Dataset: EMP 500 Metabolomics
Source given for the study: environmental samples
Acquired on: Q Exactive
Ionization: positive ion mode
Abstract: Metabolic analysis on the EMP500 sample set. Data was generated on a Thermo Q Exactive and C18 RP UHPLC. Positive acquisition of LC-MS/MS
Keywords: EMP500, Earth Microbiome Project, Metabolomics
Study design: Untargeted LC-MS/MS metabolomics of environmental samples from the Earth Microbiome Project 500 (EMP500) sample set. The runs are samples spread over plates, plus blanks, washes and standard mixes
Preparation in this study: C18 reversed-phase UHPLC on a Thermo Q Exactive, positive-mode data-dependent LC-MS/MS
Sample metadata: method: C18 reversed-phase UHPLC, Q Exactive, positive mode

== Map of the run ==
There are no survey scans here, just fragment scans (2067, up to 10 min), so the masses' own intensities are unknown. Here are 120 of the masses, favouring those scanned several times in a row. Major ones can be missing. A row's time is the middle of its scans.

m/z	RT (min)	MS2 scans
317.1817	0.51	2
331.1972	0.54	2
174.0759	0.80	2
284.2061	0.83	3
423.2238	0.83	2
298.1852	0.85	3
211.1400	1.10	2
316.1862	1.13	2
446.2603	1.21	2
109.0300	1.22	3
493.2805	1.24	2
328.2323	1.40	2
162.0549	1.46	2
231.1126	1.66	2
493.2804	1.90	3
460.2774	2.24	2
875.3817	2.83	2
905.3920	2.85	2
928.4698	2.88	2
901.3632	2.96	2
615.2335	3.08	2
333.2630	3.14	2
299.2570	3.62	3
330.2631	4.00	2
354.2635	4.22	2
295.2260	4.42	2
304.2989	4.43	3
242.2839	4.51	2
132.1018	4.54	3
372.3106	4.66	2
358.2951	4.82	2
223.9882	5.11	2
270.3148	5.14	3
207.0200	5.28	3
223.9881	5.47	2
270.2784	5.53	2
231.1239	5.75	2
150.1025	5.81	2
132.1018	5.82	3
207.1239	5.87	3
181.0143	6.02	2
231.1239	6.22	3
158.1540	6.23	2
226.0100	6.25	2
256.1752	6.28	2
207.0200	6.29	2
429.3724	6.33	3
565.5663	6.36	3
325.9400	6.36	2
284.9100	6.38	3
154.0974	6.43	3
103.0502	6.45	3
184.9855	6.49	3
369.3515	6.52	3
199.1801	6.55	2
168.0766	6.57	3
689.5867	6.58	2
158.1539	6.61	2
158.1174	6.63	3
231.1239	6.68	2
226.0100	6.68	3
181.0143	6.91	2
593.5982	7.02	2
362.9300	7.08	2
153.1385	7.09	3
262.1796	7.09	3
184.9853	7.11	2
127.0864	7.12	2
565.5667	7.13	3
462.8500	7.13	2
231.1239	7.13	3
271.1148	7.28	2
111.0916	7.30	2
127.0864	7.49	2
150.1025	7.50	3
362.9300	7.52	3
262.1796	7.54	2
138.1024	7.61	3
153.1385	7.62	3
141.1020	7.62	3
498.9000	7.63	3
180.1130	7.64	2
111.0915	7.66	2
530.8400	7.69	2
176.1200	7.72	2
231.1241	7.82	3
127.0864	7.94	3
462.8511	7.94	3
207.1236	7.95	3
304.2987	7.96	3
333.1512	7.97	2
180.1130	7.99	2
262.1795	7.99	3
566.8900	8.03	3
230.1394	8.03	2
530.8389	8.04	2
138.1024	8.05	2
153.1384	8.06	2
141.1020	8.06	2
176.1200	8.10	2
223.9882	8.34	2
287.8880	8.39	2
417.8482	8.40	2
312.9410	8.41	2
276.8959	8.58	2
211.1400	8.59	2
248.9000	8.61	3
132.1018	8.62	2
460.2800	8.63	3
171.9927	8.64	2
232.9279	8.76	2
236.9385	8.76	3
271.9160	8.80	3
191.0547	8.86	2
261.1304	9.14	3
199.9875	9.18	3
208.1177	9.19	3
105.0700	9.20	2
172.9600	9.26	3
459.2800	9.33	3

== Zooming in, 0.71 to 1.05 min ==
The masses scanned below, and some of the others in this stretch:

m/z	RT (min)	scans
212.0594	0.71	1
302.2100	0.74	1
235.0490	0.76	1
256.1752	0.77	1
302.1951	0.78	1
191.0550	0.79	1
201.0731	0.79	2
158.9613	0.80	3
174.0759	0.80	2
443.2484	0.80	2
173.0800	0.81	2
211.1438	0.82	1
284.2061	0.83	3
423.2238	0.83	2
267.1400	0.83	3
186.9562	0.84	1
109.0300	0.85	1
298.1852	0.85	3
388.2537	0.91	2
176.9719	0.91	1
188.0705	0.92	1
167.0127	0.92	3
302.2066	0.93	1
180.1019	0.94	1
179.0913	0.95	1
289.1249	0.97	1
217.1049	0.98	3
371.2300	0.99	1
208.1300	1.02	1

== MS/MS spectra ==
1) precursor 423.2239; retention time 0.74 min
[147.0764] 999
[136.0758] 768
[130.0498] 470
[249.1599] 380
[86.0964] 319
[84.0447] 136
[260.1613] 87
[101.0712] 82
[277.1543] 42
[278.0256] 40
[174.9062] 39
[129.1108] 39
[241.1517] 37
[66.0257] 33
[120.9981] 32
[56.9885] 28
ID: Tentatively Tyr-Leu-Gln, CC(C)CC(NC(=O)C(N)Cc1ccc(O)cc1)C(=O)NC(CCC(N)=O)C(=O)O or a related isomer (C20H30N4O6, [M+H]+). Confidence 0.52. Class: Polypeptides.
Peak formulas, by exact mass:
- 277.1543: C15H21N2O3+ (C5H10N2O3 lost)
- 260.1613: C11H22N3O4+ (C9H9NO2 lost)
- 249.1599: C14H21N2O2+ (C6H10N2O4 lost)
- 147.0764: C5H11N2O3+
- 136.0758: C8H10NO+
- 130.0498: C5H8NO3+
- 101.0712: C4H9N2O+
- 86.0964: C5H12N+
- 84.0447: C4H6NO+
Candidates for C20H30N4O6 [M+H]+, with the chance of each:
- 0.18 Tyr-Leu-Gln, CC(C)CC(NC(=O)C(N)Cc1ccc(O)cc1)C(=O)NC(CCC(N)=O)C(=O)O
- 0.82 not listed

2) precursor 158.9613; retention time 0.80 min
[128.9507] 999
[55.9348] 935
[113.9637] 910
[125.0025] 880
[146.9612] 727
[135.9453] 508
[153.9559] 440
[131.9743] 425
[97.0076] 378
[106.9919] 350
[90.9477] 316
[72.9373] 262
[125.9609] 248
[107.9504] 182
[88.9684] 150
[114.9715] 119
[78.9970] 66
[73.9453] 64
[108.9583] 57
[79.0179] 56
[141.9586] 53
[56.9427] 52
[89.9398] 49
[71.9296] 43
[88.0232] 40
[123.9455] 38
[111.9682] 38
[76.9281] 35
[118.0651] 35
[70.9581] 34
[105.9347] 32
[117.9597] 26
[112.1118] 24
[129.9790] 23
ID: Likely salt cluster ion. Confidence 0.80.

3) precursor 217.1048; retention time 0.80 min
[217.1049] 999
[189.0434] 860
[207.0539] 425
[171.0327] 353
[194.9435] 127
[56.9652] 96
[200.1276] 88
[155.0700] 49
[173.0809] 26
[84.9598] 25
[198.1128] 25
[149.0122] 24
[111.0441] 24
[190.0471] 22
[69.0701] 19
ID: Best ion formula, uncertain: C9H14N4NaO+. A better scan would help confirm this. Much of the strong signal is not assigned to this ion.

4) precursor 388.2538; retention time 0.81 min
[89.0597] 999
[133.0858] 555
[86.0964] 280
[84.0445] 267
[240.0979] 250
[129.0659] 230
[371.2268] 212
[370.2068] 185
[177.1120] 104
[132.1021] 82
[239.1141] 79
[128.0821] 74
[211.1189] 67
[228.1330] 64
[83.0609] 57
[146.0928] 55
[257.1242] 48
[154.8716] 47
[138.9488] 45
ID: Ion formula C16H38NO9+; adduct and structure open. Confidence 0.98. Class: Organooxygen compounds. A better scan would help confirm this.
Peak formulas, by exact mass:
- 371.2268: C16H35O9+ (NH3 lost)
- 257.1242: C9H21O8+ (C7H17NO lost)
- 177.1120: C8H17O4+
- 133.0858: C6H13O3+
- 89.0597: C4H9O2+

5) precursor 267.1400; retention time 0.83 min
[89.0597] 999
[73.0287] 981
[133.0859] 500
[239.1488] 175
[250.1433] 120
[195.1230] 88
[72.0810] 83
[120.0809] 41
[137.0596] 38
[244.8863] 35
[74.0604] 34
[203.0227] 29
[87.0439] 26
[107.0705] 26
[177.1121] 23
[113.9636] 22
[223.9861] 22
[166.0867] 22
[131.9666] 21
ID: Small ions: 89.0597 C4H9O2+, 73.0287 C3H5O2+. Commonly read as 89.0597 (polyethylene glycol unit), though other structures fit.

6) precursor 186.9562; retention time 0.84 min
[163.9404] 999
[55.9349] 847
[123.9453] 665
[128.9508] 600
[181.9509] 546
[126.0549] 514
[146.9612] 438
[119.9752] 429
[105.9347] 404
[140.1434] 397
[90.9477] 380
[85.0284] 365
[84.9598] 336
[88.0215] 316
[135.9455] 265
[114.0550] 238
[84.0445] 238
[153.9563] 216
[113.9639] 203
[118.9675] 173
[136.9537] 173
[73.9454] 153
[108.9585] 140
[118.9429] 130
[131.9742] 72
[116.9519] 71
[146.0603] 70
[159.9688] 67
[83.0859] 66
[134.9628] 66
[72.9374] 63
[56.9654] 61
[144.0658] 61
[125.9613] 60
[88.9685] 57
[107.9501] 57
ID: Likely inorganic or metal-containing ion. Confidence 0.80.

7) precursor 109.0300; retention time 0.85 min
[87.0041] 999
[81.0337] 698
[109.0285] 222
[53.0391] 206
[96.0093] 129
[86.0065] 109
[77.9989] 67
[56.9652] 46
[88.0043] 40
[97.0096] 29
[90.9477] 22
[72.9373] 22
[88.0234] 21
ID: Ion C6H5O2+, likely [M+H]+ of C6H4O2; structure open. Much of the strong signal is not assigned to this ion.

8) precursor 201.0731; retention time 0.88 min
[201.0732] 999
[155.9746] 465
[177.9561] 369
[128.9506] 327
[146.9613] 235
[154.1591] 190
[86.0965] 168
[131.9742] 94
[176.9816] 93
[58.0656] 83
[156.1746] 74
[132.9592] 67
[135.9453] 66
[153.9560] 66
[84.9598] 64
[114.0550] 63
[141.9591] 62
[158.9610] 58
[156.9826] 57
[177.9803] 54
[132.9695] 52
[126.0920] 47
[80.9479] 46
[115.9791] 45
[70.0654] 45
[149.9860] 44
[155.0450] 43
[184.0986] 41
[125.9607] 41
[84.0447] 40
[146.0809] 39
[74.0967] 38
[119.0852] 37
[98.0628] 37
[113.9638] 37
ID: Likely inorganic or metal-containing ion. Confidence 0.80.

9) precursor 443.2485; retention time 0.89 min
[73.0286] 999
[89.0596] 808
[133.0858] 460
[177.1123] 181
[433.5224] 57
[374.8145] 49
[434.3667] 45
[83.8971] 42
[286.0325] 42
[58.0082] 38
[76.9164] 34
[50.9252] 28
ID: Ion C19H39O11+, likely [M+H]+ of C19H38O11; structure open. Confidence 0.76.
Peak formulas, by exact mass:
- 177.1123: C8H17O4+
- 133.0858: C6H13O3+
- 89.0596: C4H9O2+
- 73.0286: C3H5O2+
Candidates for C19H38O11 [M+H]+, with the chance of each:
- 0.17 O=COCCOCCOCCOCCOCCOCCOCCOCCOCCO (in silico)
- 0.05 O=C(O)CCOCCOCCOCCOCCOCCOCCOCCOCCO
- 0.78 not listed

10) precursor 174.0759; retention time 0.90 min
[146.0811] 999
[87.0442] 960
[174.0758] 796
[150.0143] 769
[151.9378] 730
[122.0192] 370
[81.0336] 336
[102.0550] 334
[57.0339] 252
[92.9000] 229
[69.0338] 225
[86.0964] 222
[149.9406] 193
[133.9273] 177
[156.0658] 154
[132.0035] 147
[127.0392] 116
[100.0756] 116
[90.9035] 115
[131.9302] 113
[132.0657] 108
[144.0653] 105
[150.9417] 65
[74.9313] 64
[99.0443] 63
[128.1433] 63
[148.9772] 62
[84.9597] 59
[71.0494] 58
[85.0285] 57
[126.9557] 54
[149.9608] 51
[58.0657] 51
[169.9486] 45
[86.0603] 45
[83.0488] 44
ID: Best ion formula, uncertain: C7H12NO4+. This spectrum alone may not be enough to confirm it. Confidence 0.66.
Peak formulas, by exact mass:
- 174.0758: precursor
- 156.0658: C7H10NO3+ (H2O lost)
- 146.0811: C6H12NO3+ (CO lost)
- 144.0653: C6H10NO3+ (CH2O lost)
- 132.0657: C5H10NO3+ (C2H2O lost)
- 127.0392: C6H7O3+ (CH5NO lost)
- 102.0550: C4H8NO2+ (C3H4O2 lost)
- 100.0756: C5H10NO+ (C2H2O3 lost)
- 99.0443: C5H7O2+ (C2H5NO2 lost)
- 87.0442: C4H7O2+ (C3H5NO2 lost)
- 86.0964: C5H12N+ (C2O4 lost)
- 86.0603: C4H8NO+ (C3H4O3 lost)
- 85.0285: C4H5O2+ (C3H7NO2 lost)
- 83.0488: C5H7O+ (C2H5NO3 lost)
- 81.0336: C5H5O+ (C2H7NO3 lost)
- 71.0494: C4H7O+ (C3H5NO3 lost)
- 69.0338: C4H5O+ (C3H7NO3 lost)
- 58.0657: C3H8N+ (C4H4O4 lost)
- 57.0339: C3H5O+ (C4H7NO3 lost)

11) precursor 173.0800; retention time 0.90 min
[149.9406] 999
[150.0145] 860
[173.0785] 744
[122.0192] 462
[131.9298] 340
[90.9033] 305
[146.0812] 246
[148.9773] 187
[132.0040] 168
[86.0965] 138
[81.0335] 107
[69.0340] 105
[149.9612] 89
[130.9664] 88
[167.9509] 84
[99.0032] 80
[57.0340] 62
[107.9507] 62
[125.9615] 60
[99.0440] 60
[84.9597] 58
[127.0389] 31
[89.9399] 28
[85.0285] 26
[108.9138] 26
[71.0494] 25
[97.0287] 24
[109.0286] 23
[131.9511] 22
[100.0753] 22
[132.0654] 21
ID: Small ions: 99.0440 C5H7O2+, 81.0335 C5H5O+, 69.0340 C4H5O+, 57.0340 C3H5O+.

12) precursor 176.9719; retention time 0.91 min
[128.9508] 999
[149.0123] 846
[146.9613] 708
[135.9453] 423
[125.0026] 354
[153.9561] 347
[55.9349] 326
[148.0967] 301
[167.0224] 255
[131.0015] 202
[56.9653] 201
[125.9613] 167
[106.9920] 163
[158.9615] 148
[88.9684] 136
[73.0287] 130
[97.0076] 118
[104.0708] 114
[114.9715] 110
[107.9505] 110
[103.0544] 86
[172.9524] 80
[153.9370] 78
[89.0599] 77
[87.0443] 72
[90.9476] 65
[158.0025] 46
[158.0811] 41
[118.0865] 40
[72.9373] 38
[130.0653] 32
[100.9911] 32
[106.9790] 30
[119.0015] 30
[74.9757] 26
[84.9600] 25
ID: Likely inorganic or metal-containing ion. Confidence 0.80.

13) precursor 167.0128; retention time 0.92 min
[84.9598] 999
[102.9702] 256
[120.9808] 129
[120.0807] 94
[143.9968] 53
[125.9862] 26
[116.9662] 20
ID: Probably not a sample metabolite as such: calcium adduct ion, CaC5H7N2O2+. Confidence 0.86.

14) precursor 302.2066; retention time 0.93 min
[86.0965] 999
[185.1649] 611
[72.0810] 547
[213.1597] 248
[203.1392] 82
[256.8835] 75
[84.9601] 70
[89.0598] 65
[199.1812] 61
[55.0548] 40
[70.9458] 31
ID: Tentatively Ile-Val-Ala, CCC(C)C(N)C(=O)NC(C(=O)NC(C)C(=O)O)C(C)C or a related isomer (C14H27N3O4, [M+H]+). Confidence 0.51. Class: Polypeptides.
Peak formulas, by exact mass:
- 213.1597: C11H21N2O2+ (C3H7NO2 lost)
- 203.1392: C9H19N2O3+ (C5H9NO lost)
- 199.1812: C11H23N2O+ (C3H5NO3 lost)
- 185.1649: C10H21N2O+ (C4H7NO3 lost)
- 86.0965: C5H12N+
- 72.0810: C4H10N+
- 55.0548: C4H7+
Candidates for C14H27N3O4 [M+H]+, with the chance of each:
- 0.24 Ile-Val-Ala, CCC(C)C(N)C(=O)NC(C(=O)NC(C)C(=O)O)C(C)C
- 0.04 Val-Ile-Ala, CCC(C)C(NC(=O)C(N)C(C)C)C(=O)NC(C)C(=O)O
- 0.03 Leu-Val-Ala, CC(C)CC(N)C(=O)NC(C(=O)NC(C)C(=O)O)C(C)C
- 0.69 not listed

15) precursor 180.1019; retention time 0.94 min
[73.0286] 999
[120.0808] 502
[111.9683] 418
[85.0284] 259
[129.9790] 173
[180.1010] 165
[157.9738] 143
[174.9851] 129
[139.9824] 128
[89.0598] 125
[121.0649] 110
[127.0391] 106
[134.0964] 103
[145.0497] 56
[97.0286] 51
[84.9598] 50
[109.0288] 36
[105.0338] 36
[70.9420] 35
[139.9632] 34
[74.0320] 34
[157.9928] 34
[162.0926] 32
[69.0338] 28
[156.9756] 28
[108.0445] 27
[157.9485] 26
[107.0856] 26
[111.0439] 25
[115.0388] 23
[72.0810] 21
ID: Ion C10H14NO2+, likely [M+H]+ of C10H13NO2; structure open. Confidence 0.77.
Peak formulas, by exact mass:
- 180.1010: precursor
- 134.0964: C9H12N+ (CH2O2 lost)
- 121.0649: C8H9O+ (C2H5NO lost)
- 120.0808: C8H10N+ (C2H4O2 lost)
- 97.0286: C5H5O2+ (C5H9N lost)
- 85.0284: C4H5O2+ (C6H9N lost)
- 73.0286: C3H5O2+ (C7H9N lost)

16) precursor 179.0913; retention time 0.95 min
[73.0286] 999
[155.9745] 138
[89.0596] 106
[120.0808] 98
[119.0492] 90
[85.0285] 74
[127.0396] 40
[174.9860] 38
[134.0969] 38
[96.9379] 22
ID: Ion C7H15O5+, likely [M+H]+ of C7H14O5; structure open. A better scan would help confirm this. Confidence 0.77.
Peak formulas, by exact mass:
- 127.0396: C6H7O3+
- 89.0596: C4H9O2+ (C3H6O3 lost)
- 85.0285: C4H5O2+
- 73.0286: C3H5O2+ (C4H10O3 lost)
Candidates for C7H14O5 [M+H]+, with the chance of each:
- 0.16 2-ethoxyoxane-3,4,5-triol, CCOC1OCC(O)C(O)C1O
- 0.04 5,6-dimethoxyoxane-3,4-diol, COC1OCC(O)C(O)C1OC
- 0.80 not listed

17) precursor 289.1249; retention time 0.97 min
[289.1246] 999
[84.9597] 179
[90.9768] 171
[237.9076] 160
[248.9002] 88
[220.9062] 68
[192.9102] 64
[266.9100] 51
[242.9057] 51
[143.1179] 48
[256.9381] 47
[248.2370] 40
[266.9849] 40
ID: Likely inorganic or metal-containing ion. Confidence 0.80.

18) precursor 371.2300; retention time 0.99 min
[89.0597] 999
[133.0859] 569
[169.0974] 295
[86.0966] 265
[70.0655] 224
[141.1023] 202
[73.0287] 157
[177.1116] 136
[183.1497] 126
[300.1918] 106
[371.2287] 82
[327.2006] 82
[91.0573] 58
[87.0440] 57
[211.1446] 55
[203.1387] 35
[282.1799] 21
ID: Best ion formula, uncertain: C17H31N4O5+. A better scan would help confirm this. Confidence 0.57.
Peak formulas, by exact mass:
- 371.2287: precursor
- 300.1918: C14H26N3O4+ (C3H5NO lost)
- 211.1446: C11H19N2O2+ (C6H12N2O3 lost)
- 183.1497: C10H19N2O+ (C7H12N2O4 lost)
- 169.0974: C8H13N2O2+
- 141.1023: C7H13N2O+
- 87.0440: C4H7O2+
- 86.0966: C5H12N+
- 73.0287: C3H5O2+
- 70.0655: C4H8N+
Candidates for C17H30N4O5 [M+H]+, with the chance of each:
- 0.10 CCC(C)C(NC(=O)C1CCCN1C(=O)C(C)N)C(=O)NC(C)C(=O)O (in silico)
- 0.90 not listed

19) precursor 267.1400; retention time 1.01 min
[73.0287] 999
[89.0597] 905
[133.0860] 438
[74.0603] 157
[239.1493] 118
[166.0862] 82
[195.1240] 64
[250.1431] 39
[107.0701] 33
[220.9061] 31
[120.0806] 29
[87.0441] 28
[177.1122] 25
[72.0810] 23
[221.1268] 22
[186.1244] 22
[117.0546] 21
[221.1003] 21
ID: Small ions: 89.0597 C4H9O2+, 73.0287 C3H5O2+. Commonly read as 89.0597 (polyethylene glycol unit), though other structures fit.

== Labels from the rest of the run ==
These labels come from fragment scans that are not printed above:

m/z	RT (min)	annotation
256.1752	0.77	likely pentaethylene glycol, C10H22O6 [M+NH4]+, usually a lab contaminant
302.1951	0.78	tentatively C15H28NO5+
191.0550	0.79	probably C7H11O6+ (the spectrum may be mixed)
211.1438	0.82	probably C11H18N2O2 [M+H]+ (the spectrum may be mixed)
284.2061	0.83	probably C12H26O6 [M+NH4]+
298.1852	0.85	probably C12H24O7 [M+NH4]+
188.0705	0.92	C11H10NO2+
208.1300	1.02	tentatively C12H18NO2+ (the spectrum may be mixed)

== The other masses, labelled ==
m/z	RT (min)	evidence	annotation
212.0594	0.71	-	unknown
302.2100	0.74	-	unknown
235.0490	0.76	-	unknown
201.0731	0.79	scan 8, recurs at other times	probably an inorganic or metal-containing ion (perhaps background, or a peak's tail)
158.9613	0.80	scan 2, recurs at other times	probably a salt cluster ion (perhaps background, or a peak's tail)
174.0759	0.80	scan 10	tentatively C7H12NO4+
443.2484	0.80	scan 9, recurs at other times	probably C19H38O11 [M+H]+ (perhaps background, or a peak's tail)
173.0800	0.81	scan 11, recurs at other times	unknown (perhaps background, or a peak's tail)
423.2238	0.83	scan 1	tentatively Tyr-Leu-Gln or an isomer, C20H30N4O6 [M+H]+
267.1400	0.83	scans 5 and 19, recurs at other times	unknown (perhaps background, or a peak's tail)
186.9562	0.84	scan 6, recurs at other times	probably an inorganic or metal-containing ion (perhaps background, or a peak's tail)
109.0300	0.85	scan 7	probably C6H4O2 [M+H]+ (the spectrum may be mixed)
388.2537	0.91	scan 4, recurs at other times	probably C16H38NO9+ (perhaps background, or a peak's tail)
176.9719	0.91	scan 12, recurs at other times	probably an inorganic or metal-containing ion (perhaps background, or a peak's tail)
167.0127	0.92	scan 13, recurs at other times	probably a calcium adduct ion (perhaps background, or a peak's tail)
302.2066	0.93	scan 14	tentatively Ile-Val-Ala or an isomer, C14H27N3O4 [M+H]+
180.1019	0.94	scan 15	probably C10H13NO2 [M+H]+
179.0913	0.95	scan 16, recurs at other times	probably C7H14O5 [M+H]+ (perhaps background, or a peak's tail)
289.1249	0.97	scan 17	probably an inorganic or metal-containing ion
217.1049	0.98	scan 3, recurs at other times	tentatively C9H14N4NaO+ (the spectrum may be mixed) (perhaps background, or a peak's tail)
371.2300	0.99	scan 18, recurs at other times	tentatively C17H31N4O5+ (perhaps background, or a peak's tail)